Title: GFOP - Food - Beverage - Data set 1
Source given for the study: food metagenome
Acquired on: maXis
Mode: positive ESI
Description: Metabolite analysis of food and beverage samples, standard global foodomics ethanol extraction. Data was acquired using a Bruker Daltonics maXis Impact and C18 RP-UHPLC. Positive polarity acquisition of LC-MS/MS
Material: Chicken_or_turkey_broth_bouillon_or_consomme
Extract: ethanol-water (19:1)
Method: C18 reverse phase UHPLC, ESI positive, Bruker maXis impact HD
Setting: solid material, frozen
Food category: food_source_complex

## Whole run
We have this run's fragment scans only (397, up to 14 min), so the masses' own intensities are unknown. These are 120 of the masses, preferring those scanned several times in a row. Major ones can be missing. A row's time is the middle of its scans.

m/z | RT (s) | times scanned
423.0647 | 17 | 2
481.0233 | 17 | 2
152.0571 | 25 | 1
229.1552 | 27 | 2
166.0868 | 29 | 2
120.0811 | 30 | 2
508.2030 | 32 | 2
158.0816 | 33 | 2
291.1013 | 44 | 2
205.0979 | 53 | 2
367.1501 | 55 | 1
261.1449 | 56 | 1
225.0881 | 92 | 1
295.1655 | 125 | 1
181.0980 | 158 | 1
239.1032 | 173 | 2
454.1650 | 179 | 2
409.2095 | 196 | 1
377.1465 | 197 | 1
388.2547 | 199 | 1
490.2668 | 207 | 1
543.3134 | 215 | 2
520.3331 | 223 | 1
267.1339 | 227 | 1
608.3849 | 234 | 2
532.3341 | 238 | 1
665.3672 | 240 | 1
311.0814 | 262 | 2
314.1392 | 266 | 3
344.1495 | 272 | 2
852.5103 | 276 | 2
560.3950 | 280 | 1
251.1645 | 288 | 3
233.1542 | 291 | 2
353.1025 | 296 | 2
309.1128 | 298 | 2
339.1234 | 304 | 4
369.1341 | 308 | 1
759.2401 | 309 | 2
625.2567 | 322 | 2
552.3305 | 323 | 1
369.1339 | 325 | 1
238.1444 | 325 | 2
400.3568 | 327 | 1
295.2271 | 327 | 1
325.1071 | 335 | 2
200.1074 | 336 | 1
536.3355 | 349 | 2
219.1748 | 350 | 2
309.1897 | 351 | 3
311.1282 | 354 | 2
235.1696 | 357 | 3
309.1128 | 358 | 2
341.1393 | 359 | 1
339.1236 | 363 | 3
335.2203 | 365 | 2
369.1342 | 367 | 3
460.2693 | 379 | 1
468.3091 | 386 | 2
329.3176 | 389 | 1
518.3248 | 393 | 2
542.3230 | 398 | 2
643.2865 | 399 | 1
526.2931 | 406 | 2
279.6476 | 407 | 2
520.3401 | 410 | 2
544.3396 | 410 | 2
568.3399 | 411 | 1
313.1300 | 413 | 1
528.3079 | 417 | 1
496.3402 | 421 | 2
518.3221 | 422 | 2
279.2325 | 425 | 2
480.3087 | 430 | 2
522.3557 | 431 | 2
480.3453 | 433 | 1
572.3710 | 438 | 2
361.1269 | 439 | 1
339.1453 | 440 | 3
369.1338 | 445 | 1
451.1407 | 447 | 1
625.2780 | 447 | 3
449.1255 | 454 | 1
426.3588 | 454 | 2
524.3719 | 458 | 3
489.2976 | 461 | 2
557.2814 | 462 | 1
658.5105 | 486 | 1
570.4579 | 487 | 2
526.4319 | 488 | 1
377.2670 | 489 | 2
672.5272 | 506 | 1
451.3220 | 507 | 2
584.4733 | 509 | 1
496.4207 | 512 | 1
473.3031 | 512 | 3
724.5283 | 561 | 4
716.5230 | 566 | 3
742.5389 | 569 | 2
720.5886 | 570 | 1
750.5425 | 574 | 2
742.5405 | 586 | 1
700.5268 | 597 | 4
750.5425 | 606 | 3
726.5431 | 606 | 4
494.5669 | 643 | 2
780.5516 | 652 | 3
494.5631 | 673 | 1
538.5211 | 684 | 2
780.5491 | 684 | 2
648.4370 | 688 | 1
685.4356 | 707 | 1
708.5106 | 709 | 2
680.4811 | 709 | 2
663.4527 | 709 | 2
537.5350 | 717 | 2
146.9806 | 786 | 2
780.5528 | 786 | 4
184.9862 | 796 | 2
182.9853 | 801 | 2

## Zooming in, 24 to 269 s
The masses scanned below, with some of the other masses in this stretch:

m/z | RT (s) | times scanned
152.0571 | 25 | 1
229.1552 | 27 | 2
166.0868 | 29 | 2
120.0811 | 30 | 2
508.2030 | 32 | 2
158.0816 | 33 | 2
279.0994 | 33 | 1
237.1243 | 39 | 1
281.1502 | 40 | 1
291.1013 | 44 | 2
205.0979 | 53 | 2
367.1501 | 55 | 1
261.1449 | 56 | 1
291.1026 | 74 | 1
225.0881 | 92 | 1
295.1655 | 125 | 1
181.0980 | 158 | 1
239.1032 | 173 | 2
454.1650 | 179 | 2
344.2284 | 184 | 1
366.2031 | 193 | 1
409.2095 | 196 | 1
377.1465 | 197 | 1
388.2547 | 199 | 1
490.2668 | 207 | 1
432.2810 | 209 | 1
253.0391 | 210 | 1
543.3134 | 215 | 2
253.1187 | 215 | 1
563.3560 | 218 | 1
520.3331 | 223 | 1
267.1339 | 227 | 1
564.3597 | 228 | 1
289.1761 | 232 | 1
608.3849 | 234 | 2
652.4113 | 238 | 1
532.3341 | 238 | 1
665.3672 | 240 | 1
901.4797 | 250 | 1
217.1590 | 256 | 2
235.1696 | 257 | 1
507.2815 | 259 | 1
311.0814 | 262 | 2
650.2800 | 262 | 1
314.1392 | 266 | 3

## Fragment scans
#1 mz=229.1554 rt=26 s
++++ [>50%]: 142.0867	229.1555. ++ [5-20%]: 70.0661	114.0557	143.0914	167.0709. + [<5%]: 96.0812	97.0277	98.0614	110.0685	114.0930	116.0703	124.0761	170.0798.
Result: Tentatively Tmap, CC(C(=O)N1CCCC1C(=O)[O-])[N+](C)(C)C (C11H21N2O3, [M]+).
Chance of each structure:
Tmap, CC(C(=O)N1CCCC1C(=O)[O-])[N+](C)(C)C as [M]+ 0.68
C[N+](C)(C)CCC(=O)N1CCCC1C(=O)O as [M]+ (in silico) 0.03
something else 0.29
Annotated peaks:
m/z 70.0661 C4H8N+ (loss of C7H13NO3)
m/z 114.0557 C5H8NO2+ (loss of C6H13NO)
m/z 142.0867 C7H12NO2+ (loss of C4H9NO)
m/z 229.1555 C11H21N2O3+ precursor

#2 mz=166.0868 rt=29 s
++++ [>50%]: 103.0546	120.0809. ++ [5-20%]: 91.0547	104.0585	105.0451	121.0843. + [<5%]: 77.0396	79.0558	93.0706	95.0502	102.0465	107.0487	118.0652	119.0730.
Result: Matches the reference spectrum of Phenylalanine. Formula C9H11NO2, ion [M+H]+, structure C(=O)(O)C(N)Cc1ccccc1. Compound class: Carboxylic acids and derivatives.
Annotated peaks:
m/z 91.0547 C7H7+ benzyl/tropylium
m/z 93.0706 C7H9+ (loss of C2H3NO2)
m/z 95.0502 C6H7O+ (loss of C3H5NO)
m/z 103.0546 C8H7+ (loss of CH5NO2)
m/z 118.0652 C8H8N+ (loss of CH4O2)
m/z 120.0809 C8H10N+ phenylalanine immonium

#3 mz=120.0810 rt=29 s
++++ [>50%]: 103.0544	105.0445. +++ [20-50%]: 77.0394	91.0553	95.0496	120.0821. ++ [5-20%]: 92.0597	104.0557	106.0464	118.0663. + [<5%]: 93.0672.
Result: Ion formula C8H10N+; adduct and structure open. Possibly formed in the source.
Annotated peaks:
m/z 77.0394 C6H5+ (loss of C2H5N)
m/z 91.0553 C7H7+ (loss of CH3N)
m/z 103.0544 C8H7+ (loss of NH3)
m/z 120.0821 C8H10N+ precursor

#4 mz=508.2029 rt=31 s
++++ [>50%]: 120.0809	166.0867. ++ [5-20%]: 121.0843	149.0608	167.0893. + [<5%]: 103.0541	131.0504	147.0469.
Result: Tentative composition C21H34NO13+. Another ion of the same compound would help confirm this.
Annotated peaks:
m/z 120.0809 C8H10N+
m/z 149.0608 C9H9O2+
m/z 166.0867 C9H12NO2+

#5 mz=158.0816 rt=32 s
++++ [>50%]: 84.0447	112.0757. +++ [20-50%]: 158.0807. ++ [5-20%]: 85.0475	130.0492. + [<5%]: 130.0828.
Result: Ion formula C7H12NO3+; adduct and structure open.
Chance of each structure for C7H11NO3 [M+H]+:
1-ethyl-5-oxopyrrolidine-2-carboxylic acid, CCN1C(=O)CCC1C(=O)O 0.13
something else 0.87
Annotated peaks:
m/z 84.0447 C4H6NO+ (loss of C3H6O2)
m/z 112.0757 C6H10NO+ (loss of CH2O2)
m/z 130.0492 C5H8NO3+ (loss of C2H4)
m/z 158.0807 C7H12NO3+ precursor

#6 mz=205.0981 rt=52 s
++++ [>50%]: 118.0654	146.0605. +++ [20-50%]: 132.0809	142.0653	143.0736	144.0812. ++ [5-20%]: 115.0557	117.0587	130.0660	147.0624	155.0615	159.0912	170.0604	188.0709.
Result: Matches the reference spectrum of Tryptophan. Formula C11H12N2O2, ion [M+H]+, structure c1cccc2c(CC(N)C(=O)O)c[nH]c12. (Organoheterocyclic compounds > Indoles and derivatives).
Annotated peaks:
m/z 118.0654 C8H8N+ (loss of C3H5NO2)
m/z 130.0660 C9H8N+ indolylmethyl (quinolinium)
m/z 132.0809 C9H10N+ (loss of C2H3NO2)
m/z 142.0653 C10H8N+ (loss of CH5NO2)
m/z 143.0736 C10H9N+•
m/z 144.0812 C10H10N+ (loss of CH3NO2)
m/z 146.0605 C9H8NO+ (loss of C2H5NO)
m/z 159.0912 C10H11N2+ tryptophan immonium
m/z 170.0604 C11H8NO+ (loss of H2O + NH3)
m/z 188.0709 C11H10NO2+ (loss of NH3)

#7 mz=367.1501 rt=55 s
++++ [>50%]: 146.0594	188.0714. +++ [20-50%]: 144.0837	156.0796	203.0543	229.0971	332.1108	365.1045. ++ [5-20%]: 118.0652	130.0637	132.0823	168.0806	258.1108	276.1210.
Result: Tentatively 1-beta-D-Glucopyranosyl-L-tryptophan, NC(Cc1cn(C2OC(CO)C(O)C(O)C2O)c2ccccc12)C(=O)O (C17H22N2O7, [M+H]+). Likely class: Nucleoside and nucleotide analogues.
Chance of each structure for C17H22N2O7 [M+H]+:
1-beta-D-Glucopyranosyl-L-tryptophan, NC(Cc1cn(C2OC(CO)C(O)C(O)C2O)c2ccccc12)C(=O)O 0.69
Tryptophan 2-C-mannoside, NC(Cc1c(C2OC(CO)C(O)C(O)C2O)[nH]c2ccccc12)C(=O)O 0.09
something else 0.22
Annotated peaks:
m/z 118.0652 C8H8N+
m/z 146.0594 C9H8NO+
m/z 168.0806 C12H10N+ (loss of C5H13NO7)
m/z 188.0714 C11H10NO2+ (loss of C6H13NO5)
m/z 203.0543 C8H11O6+ (loss of C9H12N2O)
m/z 229.0971 C13H13N2O2+ (loss of C4H10O5)
m/z 258.1108 C12H18O6+•

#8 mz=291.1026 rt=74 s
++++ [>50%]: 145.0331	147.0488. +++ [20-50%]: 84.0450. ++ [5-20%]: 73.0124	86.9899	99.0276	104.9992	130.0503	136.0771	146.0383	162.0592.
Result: Likely formula C11H18N2O5S ([M+H]+, ion C11H19N2O5S+). This scan alone may not settle the call.
Chance of each structure for C11H18N2O5S [M+H]+:
CC=CSCC(NC(=O)CCC(N)C(=O)O)C(=O)O 0.46
something else 0.54
Annotated peaks:
m/z 84.0450 C4H6NO+
m/z 86.9899 C3H3OS+
m/z 130.0503 C5H8NO3+ (loss of C6H11NO2S)
m/z 145.0331 C6H9O2S+ (loss of C5H10N2O3)
m/z 162.0592 C6H12NO2S+ (loss of C5H7NO3)

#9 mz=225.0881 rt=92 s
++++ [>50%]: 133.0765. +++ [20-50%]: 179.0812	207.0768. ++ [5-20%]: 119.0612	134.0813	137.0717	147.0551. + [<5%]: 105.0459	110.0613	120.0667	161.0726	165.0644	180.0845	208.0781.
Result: Likely formula C10H12N2O4 ([M+H]+, ion C10H13N2O4+).
Chance of each structure for C10H12N2O4 [M+H]+:
3-[5-(2-carboxyethyl)pyrazin-2-yl]propanoic acid, O=C(O)CCc1cnc(CCC(=O)O)cn1 0.27
something else 0.73
Annotated peaks:
m/z 119.0612 C7H7N2+ (loss of C3H6O4)
m/z 133.0765 C8H9N2+ (loss of C2H4O4)
m/z 137.0717 C7H9N2O+ (loss of C3H4O3)
m/z 147.0551 C8H7N2O+ (loss of C2H6O3)
m/z 179.0812 C9H11N2O2+ (loss of CH2O2)
m/z 207.0768 C10H11N2O3+ (loss of H2O)

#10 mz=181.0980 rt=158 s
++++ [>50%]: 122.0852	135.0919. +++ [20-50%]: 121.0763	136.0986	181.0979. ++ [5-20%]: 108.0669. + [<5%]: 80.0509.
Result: Ion formula C9H13N2O2+; adduct and structure open. Possibly formed in the source.
Annotated peaks:
m/z 121.0763 C7H9N2+ (loss of C2H4O2)
m/z 135.0919 C8H11N2+ (loss of CH2O2)
m/z 181.0979 C9H13N2O2+ precursor

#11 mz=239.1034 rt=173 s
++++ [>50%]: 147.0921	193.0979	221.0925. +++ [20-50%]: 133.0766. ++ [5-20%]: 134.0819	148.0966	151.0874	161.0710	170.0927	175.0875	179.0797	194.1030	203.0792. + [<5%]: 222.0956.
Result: Likely formula C11H14N2O4 ([M+H]+, ion C11H15N2O4+).
Chance of each structure for C11H14N2O4 [M+H]+:
3-[5-(2-carboxyethyl)-6-methylpyrazin-2-yl]propanoic acid, Cc1nc(CCC(=O)O)cnc1CCC(=O)O 0.21
O=C(O)CCCc1cnc(CCC(=O)O)cn1 (in silico) 0.07
something else 0.72
Annotated peaks:
m/z 133.0766 C8H9N2+ (loss of C3H6O4)
m/z 147.0921 C9H11N2+ (loss of C2H4O4)
m/z 151.0874 C8H11N2O+ (loss of C3H4O3)
m/z 161.0710 C9H9N2O+ (loss of C2H6O3)
m/z 175.0875 C10H11N2O+ (loss of CH2O2 + H2O)
m/z 193.0979 C10H13N2O2+ (loss of CH2O2)
m/z 221.0925 C11H13N2O3+ (loss of H2O)

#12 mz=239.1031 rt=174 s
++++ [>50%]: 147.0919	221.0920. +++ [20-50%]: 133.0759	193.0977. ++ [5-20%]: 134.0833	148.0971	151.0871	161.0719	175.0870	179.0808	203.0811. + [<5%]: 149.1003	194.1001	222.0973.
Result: Likely formula C11H14N2O4 ([M+H]+, ion C11H15N2O4+).
Chance of each structure for C11H14N2O4 [M+H]+:
3-[5-(2-carboxyethyl)-6-methylpyrazin-2-yl]propanoic acid, Cc1nc(CCC(=O)O)cnc1CCC(=O)O 0.21
O=C(O)CCCc1cnc(CCC(=O)O)cn1 (in silico) 0.07
something else 0.72
Annotated peaks:
m/z 133.0759 C8H9N2+ (loss of C3H6O4)
m/z 147.0919 C9H11N2+ (loss of C2H4O4)
m/z 151.0871 C8H11N2O+ (loss of C3H4O3)
m/z 161.0719 C9H9N2O+ (loss of C2H6O3)
m/z 175.0870 C10H11N2O+ (loss of CH2O2 + H2O)
m/z 193.0977 C10H13N2O2+ (loss of CH2O2)
m/z 203.0811 C11H11N2O2+ (loss of 2 H2O)
m/z 221.0920 C11H13N2O3+ (loss of H2O)

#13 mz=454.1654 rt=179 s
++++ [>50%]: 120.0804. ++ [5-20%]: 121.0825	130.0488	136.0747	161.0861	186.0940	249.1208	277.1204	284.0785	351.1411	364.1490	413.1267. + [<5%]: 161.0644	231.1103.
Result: Likely formula C20H27N3O7S ([M+H]+, ion C20H28N3O7S+). Likely class: Carboxylic acids and derivatives.
Chance of each structure for C20H27N3O7S [M+H]+:
C=CC[S+]([O-])CC(NC(=O)C(Cc1ccccc1)NC(=O)CCC(N)C(=O)O)C(=O)O (in silico) 0.16
something else 0.84
Annotated peaks:
m/z 120.0804 C8H10N+
m/z 161.0644 C7H13O2S+
m/z 186.0940 C9H16NOS+
m/z 277.1204 C14H17N2O4+ (loss of C6H11NO3S)
m/z 284.0785 C12H14NO7+ (loss of C8H14N2S)
m/z 364.1490 C17H22N3O6+ (loss of C3H6OS)

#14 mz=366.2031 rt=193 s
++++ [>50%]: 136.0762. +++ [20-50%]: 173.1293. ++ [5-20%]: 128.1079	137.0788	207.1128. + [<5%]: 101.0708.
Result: Likely formula C18H27N3O5 ([M+H]+, ion C18H28N3O5+).
Chance of each structure for C18H27N3O5 [M+H]+:
Ala-Tyr-Leu, CC(C)CC(NC(=O)C(Cc1ccc(O)cc1)NC(=O)C(C)N)C(=O)O 0.05
Ala-Tyr-Ile, CCC(C)C(NC(=O)C(Cc1ccc(O)cc1)NC(=O)C(C)N)C(=O)O 0.04
Tyr-Ala-Leu, CC(C)CC(NC(=O)C(C)NC(=O)C(N)Cc1ccc(O)cc1)C(=O)O 0.04
something else 0.87
Annotated peaks:
m/z 101.0708 C4H9N2O+
m/z 128.1079 C7H14NO+
m/z 136.0762 C8H10NO+
m/z 173.1293 C8H17N2O2+ (loss of C10H11NO3)
m/z 207.1128 C11H15N2O2+ (loss of C7H13NO3)

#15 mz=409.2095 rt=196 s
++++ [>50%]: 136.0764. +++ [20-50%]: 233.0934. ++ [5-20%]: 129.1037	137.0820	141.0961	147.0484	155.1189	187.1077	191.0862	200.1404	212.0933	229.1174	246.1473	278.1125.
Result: [M+H]+ of C19H28N4O6; a weak lead is Tyr-Leu-Asn, CC(C)CC(NC(=O)C(N)Cc1ccc(O)cc1)C(=O)NC(CC(N)=O)C(=O)O or something close to it.
Annotated peaks:
m/z 136.0764 C8H10NO+
m/z 155.1189 C8H15N2O+
m/z 187.1077 C8H15N2O3+
m/z 191.0862 C15H11+
m/z 200.1404 C9H18N3O2+
m/z 212.0933 C10H14NO4+ (loss of C9H15N3O2)
m/z 233.0934 C12H13N2O3+ (loss of C7H16N2O3)
m/z 278.1125 C13H16N3O4+ (loss of C6H13NO2)

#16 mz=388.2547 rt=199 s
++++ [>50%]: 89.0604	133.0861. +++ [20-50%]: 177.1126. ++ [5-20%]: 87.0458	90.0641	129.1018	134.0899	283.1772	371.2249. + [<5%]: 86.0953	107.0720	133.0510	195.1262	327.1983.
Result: Likely Octaethylene glycol, OCCOCCOCCOCCOCCOCCOCCOCCO (C16H34O9, [M+NH4]+). Likely class: Organooxygen compounds.
Chance of each structure for C16H34O9 [M+NH4]+:
Octaethylene glycol, OCCOCCOCCOCCOCCOCCOCCOCCO 0.88
something else 0.12
Annotated peaks:
m/z 89.0604 C4H9O2+
m/z 133.0861 C6H13O3+
m/z 177.1126 C8H17O4+
m/z 283.1772 C12H27O7+ (loss of C4H11NO2)

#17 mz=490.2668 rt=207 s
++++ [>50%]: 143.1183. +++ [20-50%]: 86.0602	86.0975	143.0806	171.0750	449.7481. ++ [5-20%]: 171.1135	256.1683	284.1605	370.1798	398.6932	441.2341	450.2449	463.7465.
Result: Tentative composition C24H36N5O6+.
Annotated peaks:
m/z 86.0602 C4H8NO+
m/z 86.0975 C5H12N+
m/z 143.1183 C7H15N2O+
m/z 171.0750 C5H9N5O2+•
m/z 171.1135 C8H15N2O2+
m/z 284.1605 C13H22N3O4+

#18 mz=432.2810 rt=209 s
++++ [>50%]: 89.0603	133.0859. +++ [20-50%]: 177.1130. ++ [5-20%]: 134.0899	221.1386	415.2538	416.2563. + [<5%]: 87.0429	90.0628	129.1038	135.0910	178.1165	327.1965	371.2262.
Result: Likely Nonaethylene glycol, OCCOCCOCCOCCOCCOCCOCCOCCOCCO (C18H38O10, [M+NH4]+). Likely class: Organooxygen compounds.
Chance of each structure for C18H38O10 [M+NH4]+:
Nonaethylene glycol, OCCOCCOCCOCCOCCOCCOCCOCCOCCO 0.86
something else 0.14
Annotated peaks:
m/z 89.0603 C4H9O2+
m/z 133.0859 C6H13O3+
m/z 177.1130 C8H17O4+
m/z 221.1386 C10H21O5+
m/z 415.2538 C18H39O10+ (loss of NH3)

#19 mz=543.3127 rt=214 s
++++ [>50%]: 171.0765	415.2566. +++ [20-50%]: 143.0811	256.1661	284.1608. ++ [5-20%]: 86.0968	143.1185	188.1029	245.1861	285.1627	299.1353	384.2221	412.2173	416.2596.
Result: Likely formula C24H42N6O8 ([M+H]+, ion C24H43N6O8+).
Annotated peaks:
m/z 86.0968 C5H12N+
m/z 143.0811 C6H11N2O2+
m/z 143.1185 C7H15N2O+
m/z 171.0765 C7H11N2O3+
m/z 188.1029 C7H14N3O3+
m/z 245.1861 C12H25N2O3+
m/z 256.1661 C12H22N3O3+
m/z 284.1608 C13H22N3O4+
m/z 299.1353 C12H19N4O5+
m/z 415.2566 C19H35N4O6+ (loss of C5H8N2O2)

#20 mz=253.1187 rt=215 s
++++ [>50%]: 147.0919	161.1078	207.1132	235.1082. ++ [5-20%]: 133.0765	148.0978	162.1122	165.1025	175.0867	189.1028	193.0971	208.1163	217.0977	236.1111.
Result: Likely formula C12H16N2O4 ([M+H]+, ion C12H17N2O4+). Likely class: Diazines.
Chance of each structure for C12H16N2O4 [M+H]+:
3-ethyl-2,5-pyrazinedipropanoic acid, CCc1nc(CCC(=O)O)cnc1CCC(=O)O 0.43
Cc1nc(CCC(=O)O)c(C)nc1CCC(=O)O 0.11
O=C(O)CCCc1cnc(CCCC(=O)O)cn1 (in silico) 0.03
something else 0.43
Annotated peaks:
m/z 133.0765 C8H9N2+ (loss of C4H8O4)
m/z 147.0919 C9H11N2+ (loss of C3H6O4)
m/z 161.1078 C10H13N2+ (loss of C2H4O4)
m/z 165.1025 C9H13N2O+ (loss of C3H4O3)
m/z 175.0867 C10H11N2O+ (loss of C2H6O3)
m/z 189.1028 C11H13N2O+ (loss of CH2O2 + H2O)
m/z 193.0971 C10H13N2O2+ (loss of C2H4O2)
m/z 207.1132 C11H15N2O2+ (loss of CH2O2)
m/z 217.0977 C12H13N2O2+ (loss of 2 H2O)
m/z 235.1082 C12H15N2O3+ (loss of H2O)

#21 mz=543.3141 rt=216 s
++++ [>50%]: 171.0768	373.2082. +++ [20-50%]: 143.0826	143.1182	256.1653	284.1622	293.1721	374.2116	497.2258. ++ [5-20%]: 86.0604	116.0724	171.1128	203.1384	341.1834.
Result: Likely formula C24H42N6O8 ([M+H]+, ion C24H43N6O8+). Likely class: Carboxylic acids and derivatives.
Annotated peaks:
m/z 86.0604 C4H8NO+
m/z 143.0826 C6H11N2O2+
m/z 143.1182 C7H15N2O+
m/z 171.0768 C7H11N2O3+
m/z 171.1128 C8H15N2O2+
m/z 256.1653 C12H22N3O3+
m/z 341.1834 C15H25N4O5+
m/z 373.2082 C16H29N4O6+ (loss of C8H14N2O2)

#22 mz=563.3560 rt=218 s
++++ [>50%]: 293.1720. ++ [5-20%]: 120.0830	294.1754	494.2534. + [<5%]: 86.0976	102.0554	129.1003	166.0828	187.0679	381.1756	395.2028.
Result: Tentative composition C30H52NaO8+.
Annotated peaks:
m/z 293.1720 C15H26NaO4+

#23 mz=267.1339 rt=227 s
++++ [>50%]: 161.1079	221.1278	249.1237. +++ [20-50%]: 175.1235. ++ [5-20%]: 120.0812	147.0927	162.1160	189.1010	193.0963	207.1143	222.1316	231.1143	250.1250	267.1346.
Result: Likely formula C13H18N2O4 ([M+H]+, ion C13H19N2O4+).
Chance of each structure for C13H18N2O4 [M+H]+:
CCc1nc(CCCC(=O)O)cnc1CCC(=O)O (in silico) 0.09
CCc1nc(CCC(=O)O)cnc1CCCC(=O)O (in silico) 0.07
something else 0.84
Annotated peaks:
m/z 120.0812 C8H10N+ (loss of C5H9NO4)
m/z 147.0927 C9H11N2+ (loss of C4H8O4)
m/z 161.1079 C10H13N2+ (loss of C3H6O4)
m/z 162.1160 C10H14N2+•
m/z 175.1235 C11H15N2+ (loss of C2H4O4)
m/z 207.1143 C11H15N2O2+ (loss of C2H4O2)
m/z 221.1278 C12H17N2O2+ (loss of CH2O2)
m/z 231.1143 C13H15N2O2+ (loss of 2 H2O)
m/z 249.1237 C13H17N2O3+ (loss of H2O)
m/z 267.1346 C13H19N2O4+ precursor

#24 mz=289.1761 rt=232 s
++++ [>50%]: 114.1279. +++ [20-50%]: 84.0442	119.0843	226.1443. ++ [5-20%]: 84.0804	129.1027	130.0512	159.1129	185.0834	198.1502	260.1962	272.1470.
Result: Likely formula C13H24N2O5 ([M+H]+, ion C13H25N2O5+). Likely class: Carboxylic acids and derivatives.
Chance of each structure for C13H24N2O5 [M+H]+:
CCCCCCC(NC(=O)CCC(N)C(=O)O)C(=O)O (in silico) 0.22
something else 0.78
Annotated peaks:
m/z 84.0442 C4H6NO+
m/z 84.0804 C5H10N+
m/z 114.1279 C7H16N+ (loss of C6H9NO5)
m/z 129.1027 C6H13N2O+ (loss of C7H12O4)
m/z 159.1129 C7H15N2O2+ (loss of C6H10O3)
m/z 185.0834 C12H11NO+•
m/z 198.1502 C11H20NO2+ (loss of C2H5NO3)
m/z 226.1443 C12H20NO3+ (loss of CH5NO2)

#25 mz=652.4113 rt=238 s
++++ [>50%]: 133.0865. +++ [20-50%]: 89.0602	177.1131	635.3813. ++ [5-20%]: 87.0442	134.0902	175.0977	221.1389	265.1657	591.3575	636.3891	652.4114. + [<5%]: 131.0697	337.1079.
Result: Level 3: C28H58O15 | [M+NH4]+ | HO-PEG14-OH or isomer | OCCOCCOCCOCCOCCOCCOCCOCCOCCOCCOCCOCCOCCOCCO.
Annotated peaks:
m/z 87.0442 C4H7O2+
m/z 89.0602 C4H9O2+
m/z 131.0697 C6H11O3+
m/z 133.0865 C6H13O3+
m/z 175.0977 C8H15O4+
m/z 177.1131 C8H17O4+
m/z 221.1389 C10H21O5+
m/z 652.4114 C28H62NO15+ precursor

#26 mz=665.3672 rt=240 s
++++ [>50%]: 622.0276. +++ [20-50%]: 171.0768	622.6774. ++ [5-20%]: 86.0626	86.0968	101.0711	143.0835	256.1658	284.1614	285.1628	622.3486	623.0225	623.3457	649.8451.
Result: Fragments with one fitting formula: 171.0768 C7H11N2O3+, 101.0711 C4H9N2O+, 86.0968 C5H12N+.

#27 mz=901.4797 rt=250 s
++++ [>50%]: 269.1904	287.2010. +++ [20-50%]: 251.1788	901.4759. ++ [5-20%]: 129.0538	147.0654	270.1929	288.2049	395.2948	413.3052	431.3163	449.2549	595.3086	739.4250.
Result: Ion formula C45H73O18+; adduct and structure open. Likely class: Steroids and steroid derivatives.
Chance of each structure:
CC(CCC1(O)OC2CC3C4CC=C5CC(O)CC(OC6OC(CO)C(O)C(O)C6O)C5(C)C4CCC3(C)C2C1C)COC1OC(CO)C(O)C(O)C1OC1OC(C)C(O)C(O)C1O as [M+H-H2O]+ 0.15
CC(CCC1(O)OC2CC3C4CC=C5CC(O)CC(OC6OC(CO)C(O)C(O)C6OC6OC(C)C(O)C(O)C6O)C5(C)C4CCC3(C)C2C1C)COC1OC(CO)C(O)C(O)C1O as [M+H-H2O]+ 0.09
CC(CCC1(O)OC2CC3C4=CC=C5CC(OC6OC(CO)C(O)C(O)C6OC6OC(C)C(O)C(O)C6O)CCC5(C)C4CCC3(C)C2C1C)COC1OC(CO)C(O)C(O)C1O as [M+H]+ 0.08
CC1CCC2(OC1)OC1CC3C4CC=C5CC(OC6OC(CO)C(O)C(OC7OC(CO)C(O)C(O)C7O)C6OC6OC(C)C(O)C(O)C6O)CC(O)C5(C)C4CCC3(C)C1C2C as [M+H]+ 0.04
CC(CCC1(O)OC2CC3C4CC=C5CC(OC6OC(CO)C(O)C(O)C6OC6OC(C)C(O)C(O)C6O)CC(O)C5(C)C4CCC3(C)C2C1C)COC1OC(CO)C(O)C(O)C1O as [M+H-H2O]+ (in silico) 0.03
something else 0.61
Annotated peaks:
m/z 147.0654 C6H11O4+
m/z 251.1788 C19H23+
m/z 269.1904 C19H25O+
m/z 287.2010 C19H27O2+
m/z 395.2948 C27H39O2+
m/z 413.3052 C27H41O3+
m/z 431.3163 C27H43O4+
m/z 449.2549 C25H37O7+
m/z 739.4250 C39H63O13+ (loss of C6H10O5)
m/z 901.4759 C45H73O18+ precursor

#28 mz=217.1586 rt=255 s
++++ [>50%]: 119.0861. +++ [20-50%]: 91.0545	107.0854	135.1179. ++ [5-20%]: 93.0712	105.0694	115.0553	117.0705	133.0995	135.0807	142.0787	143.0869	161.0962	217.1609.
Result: Ion formula C15H21O+; adduct and structure open. Likely class: Prenol lipids.
Annotated peaks:
m/z 91.0545 C7H7+ (loss of C8H14O)
m/z 105.0694 C8H9+ (loss of C7H12O)
m/z 107.0854 C8H11+ (loss of C7H10O)
m/z 115.0553 C9H7+ (loss of C6H14O)
m/z 117.0705 C9H9+ (loss of C6H12O)
m/z 119.0861 C9H11+ (loss of C6H10O)
m/z 135.0807 C9H11O+ (loss of C6H10)
m/z 135.1179 C10H15+ (loss of C5H6O)
m/z 161.0962 C11H13O+ (loss of C4H8)
m/z 217.1609 C15H21O+ precursor

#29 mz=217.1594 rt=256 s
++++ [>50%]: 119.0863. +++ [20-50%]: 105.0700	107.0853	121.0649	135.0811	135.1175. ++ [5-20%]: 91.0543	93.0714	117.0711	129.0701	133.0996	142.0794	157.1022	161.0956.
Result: Ion formula C15H21O+; adduct and structure open. Likely class: Prenol lipids.
Chance of each structure for C15H20O [M+H]+:
ar-Turmerone, CC(C)=CC(=O)CC(C)c1ccc(C)cc1 0.10
something else 0.90
Annotated peaks:
m/z 91.0543 C7H7+ (loss of C8H14O)
m/z 105.0700 C8H9+ (loss of C7H12O)
m/z 107.0853 C8H11+ (loss of C7H10O)
m/z 119.0863 C9H11+ (loss of C6H10O)
m/z 121.0649 C8H9O+ (loss of C7H12)
m/z 129.0701 C10H9+ (loss of C5H12O)
m/z 135.0811 C9H11O+ (loss of C6H10)
m/z 135.1175 C10H15+ (loss of C5H6O)
m/z 157.1022 C12H13+ (loss of C3H8O)
m/z 161.0956 C11H13O+ (loss of C4H8)

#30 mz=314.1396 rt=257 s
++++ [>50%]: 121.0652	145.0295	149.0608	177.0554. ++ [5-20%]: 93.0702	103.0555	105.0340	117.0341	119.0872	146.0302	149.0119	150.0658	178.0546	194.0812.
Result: [M+H]+, C18H19NO4, COc1cc(C=CC(O)=NCCc2ccc(O)cc2)ccc1O, feruloyltyramine [level 2]. Belongs to Phenols.
Annotated peaks:
m/z 93.0702 C7H9+
m/z 117.0341 C8H5O+ (loss of C10H15NO3)
m/z 121.0652 C8H9O+ (loss of C10H11NO3)
m/z 145.0295 C9H5O2+ (loss of C9H15NO2)
m/z 149.0608 C9H9O2+ (loss of C9H11NO2)
m/z 177.0554 C10H9O3+ (loss of C8H11NO)
m/z 194.0812 C10H12NO3+ (loss of C8H8O)

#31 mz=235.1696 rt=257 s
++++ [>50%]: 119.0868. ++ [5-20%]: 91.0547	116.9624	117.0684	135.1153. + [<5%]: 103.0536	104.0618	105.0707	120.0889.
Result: Ion formula C15H23O2+; adduct and structure open. Another ion of the same compound would help confirm this.
Annotated peaks:
m/z 91.0547 C7H7+ (loss of C8H16O2)
m/z 103.0536 C8H7+ (loss of C7H16O2)
m/z 105.0707 C8H9+ (loss of C7H14O2)
m/z 119.0868 C9H11+ (loss of C6H12O2)

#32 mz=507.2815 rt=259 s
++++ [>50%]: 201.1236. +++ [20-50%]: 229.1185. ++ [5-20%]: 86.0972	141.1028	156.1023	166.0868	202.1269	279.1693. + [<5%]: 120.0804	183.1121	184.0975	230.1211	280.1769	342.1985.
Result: [M+H]+ of C25H38N4O7; a weak lead is CC(C)CC(NC(=O)C(NC(=O)C(N)CCC(=O)O)C(C)C)C(=O)NC(Cc1ccccc1)C(=O)O or something close to it. Likely class: Polypeptides.
Annotated peaks:
m/z 86.0972 C5H12N+
m/z 141.1028 C7H13N2O+
m/z 156.1023 C8H14NO2+
m/z 166.0868 C9H12NO2+
m/z 201.1236 C9H17N2O3+
m/z 229.1185 C10H17N2O4+

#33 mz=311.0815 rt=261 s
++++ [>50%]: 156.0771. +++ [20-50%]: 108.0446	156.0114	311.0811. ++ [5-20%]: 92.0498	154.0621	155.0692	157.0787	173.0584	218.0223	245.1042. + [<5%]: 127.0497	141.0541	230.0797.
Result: Ion formula C12H15N4O4S+; adduct and structure open. Likely class: Benzene and substituted derivatives.
Annotated peaks:
m/z 92.0498 C6H6N+
m/z 108.0446 C6H6NO+
m/z 154.0621 C6H8N3O2+ (loss of C6H7NO2S)
m/z 156.0114 C6H6NO2S+ (loss of C6H9N3O2)
m/z 156.0771 C6H10N3O2+ (loss of C6H5NO2S)
m/z 218.0223 C6H8N3O4S+ (loss of C6H7N)
m/z 245.1042 C12H13N4O2+ (loss of H2O2S)
m/z 311.0811 C12H15N4O4S+ precursor

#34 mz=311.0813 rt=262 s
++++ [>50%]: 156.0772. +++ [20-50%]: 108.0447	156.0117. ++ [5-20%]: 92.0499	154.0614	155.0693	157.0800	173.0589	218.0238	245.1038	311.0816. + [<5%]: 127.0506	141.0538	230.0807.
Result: Ion formula C12H15N4O4S+; adduct and structure open. Likely class: Benzene and substituted derivatives.
Annotated peaks:
m/z 92.0499 C6H6N+
m/z 108.0447 C6H6NO+
m/z 127.0506 C5H7N2O2+ (loss of C7H8N2O2S)
m/z 154.0614 C6H8N3O2+ (loss of C6H7NO2S)
m/z 156.0117 C6H6NO2S+ (loss of C6H9N3O2)
m/z 156.0772 C6H10N3O2+ (loss of C6H5NO2S)
m/z 218.0238 C6H8N3O4S+ (loss of C6H7N)
m/z 245.1038 C12H13N4O2+ (loss of H2O2S)
m/z 311.0816 C12H15N4O4S+ precursor

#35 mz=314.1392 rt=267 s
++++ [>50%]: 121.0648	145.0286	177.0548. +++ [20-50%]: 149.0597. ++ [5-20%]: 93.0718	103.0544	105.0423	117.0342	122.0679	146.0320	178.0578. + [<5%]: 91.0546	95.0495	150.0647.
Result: feruloyltyramine, C18H19NO4, [M+H]+, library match (level 2). SMILES COc1cc(C=CC(O)=NCCc2ccc(O)cc2)ccc1O. Compound class: Benzenoids / Phenols.
Annotated peaks:
m/z 91.0546 C7H7+ benzyl/tropylium
m/z 95.0495 C6H7O+
m/z 103.0544 C8H7+
m/z 117.0342 C8H5O+ (loss of C10H15NO3)
m/z 121.0648 C8H9O+ (loss of C10H11NO3)
m/z 145.0286 C9H5O2+ (loss of C9H15NO2)
m/z 149.0597 C9H9O2+ (loss of C9H11NO2)
m/z 177.0548 C10H9O3+ (loss of C8H11NO)

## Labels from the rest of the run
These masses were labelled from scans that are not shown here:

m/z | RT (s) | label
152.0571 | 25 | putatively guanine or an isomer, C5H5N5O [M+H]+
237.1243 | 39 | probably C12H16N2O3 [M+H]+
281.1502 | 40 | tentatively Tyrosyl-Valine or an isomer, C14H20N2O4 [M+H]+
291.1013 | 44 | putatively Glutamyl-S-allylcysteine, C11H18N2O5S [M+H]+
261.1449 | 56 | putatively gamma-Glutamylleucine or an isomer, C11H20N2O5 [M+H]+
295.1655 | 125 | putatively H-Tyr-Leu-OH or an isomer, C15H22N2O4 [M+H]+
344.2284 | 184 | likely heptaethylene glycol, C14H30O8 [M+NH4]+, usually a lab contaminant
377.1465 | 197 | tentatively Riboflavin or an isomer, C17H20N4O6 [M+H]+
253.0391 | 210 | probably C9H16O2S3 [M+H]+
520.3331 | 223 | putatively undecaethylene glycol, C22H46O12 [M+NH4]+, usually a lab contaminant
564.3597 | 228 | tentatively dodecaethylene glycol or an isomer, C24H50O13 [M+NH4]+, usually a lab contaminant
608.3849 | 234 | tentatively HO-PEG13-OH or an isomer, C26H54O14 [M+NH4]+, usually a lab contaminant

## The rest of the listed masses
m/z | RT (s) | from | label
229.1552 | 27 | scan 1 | tentatively Tmap, C11H21N2O3 [M]+
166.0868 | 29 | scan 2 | putatively Phenylalanine, C9H11NO2 [M+H]+
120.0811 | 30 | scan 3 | C8H10N+
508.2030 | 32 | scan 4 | tentatively C21H34NO13+
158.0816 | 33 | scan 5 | C7H12NO3+
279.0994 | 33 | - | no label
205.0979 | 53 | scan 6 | putatively Tryptophan, C11H12N2O2 [M+H]+
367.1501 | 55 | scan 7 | tentatively 1-beta-D-Glucopyranosyl-L-tryptophan, C17H22N2O7 [M+H]+
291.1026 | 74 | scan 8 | probably C11H18N2O5S [M+H]+
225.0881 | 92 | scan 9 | probably C10H12N2O4 [M+H]+
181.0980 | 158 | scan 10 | probably C9H13N2O2+
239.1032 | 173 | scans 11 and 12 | probably C11H14N2O4 [M+H]+
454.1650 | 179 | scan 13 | probably C20H27N3O7S [M+H]+
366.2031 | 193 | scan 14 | probably C18H27N3O5 [M+H]+
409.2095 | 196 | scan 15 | tentatively Tyr-Leu-Asn or an isomer, C19H28N4O6 [M+H]+
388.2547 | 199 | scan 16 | likely Octaethylene glycol, C16H34O9 [M+NH4]+, usually a lab contaminant
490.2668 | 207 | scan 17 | tentatively C24H36N5O6+
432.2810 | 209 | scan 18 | likely Nonaethylene glycol, C18H38O10 [M+NH4]+, usually a lab contaminant
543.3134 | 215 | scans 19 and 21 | probably C24H42N6O8 [M+H]+
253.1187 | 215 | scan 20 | probably C12H16N2O4 [M+H]+
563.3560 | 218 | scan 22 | tentatively C30H52NaO8+
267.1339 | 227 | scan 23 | probably C13H18N2O4 [M+H]+
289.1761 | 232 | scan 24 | probably C13H24N2O5 [M+H]+
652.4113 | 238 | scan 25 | tentatively HO-PEG14-OH or an isomer, C28H58O15 [M+NH4]+, usually a lab contaminant
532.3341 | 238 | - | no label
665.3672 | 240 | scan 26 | no label
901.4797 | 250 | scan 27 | C45H73O18+
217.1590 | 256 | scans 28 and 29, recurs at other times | C15H21O+ (perhaps background, or a peak's tail)
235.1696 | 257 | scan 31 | probably C15H23O2+
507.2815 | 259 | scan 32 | tentatively CC(C)CC(NC(=O)C(NC(=O)C(N)CCC(=O)O)C(C)C)C(=O)NC(Cc1ccccc1)C(=O)O or an isomer, C25H38N4O7 [M+H]+
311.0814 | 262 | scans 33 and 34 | C12H15N4O4S+
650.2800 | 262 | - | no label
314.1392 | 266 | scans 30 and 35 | putatively feruloyltyramine, C18H19NO4 [M+H]+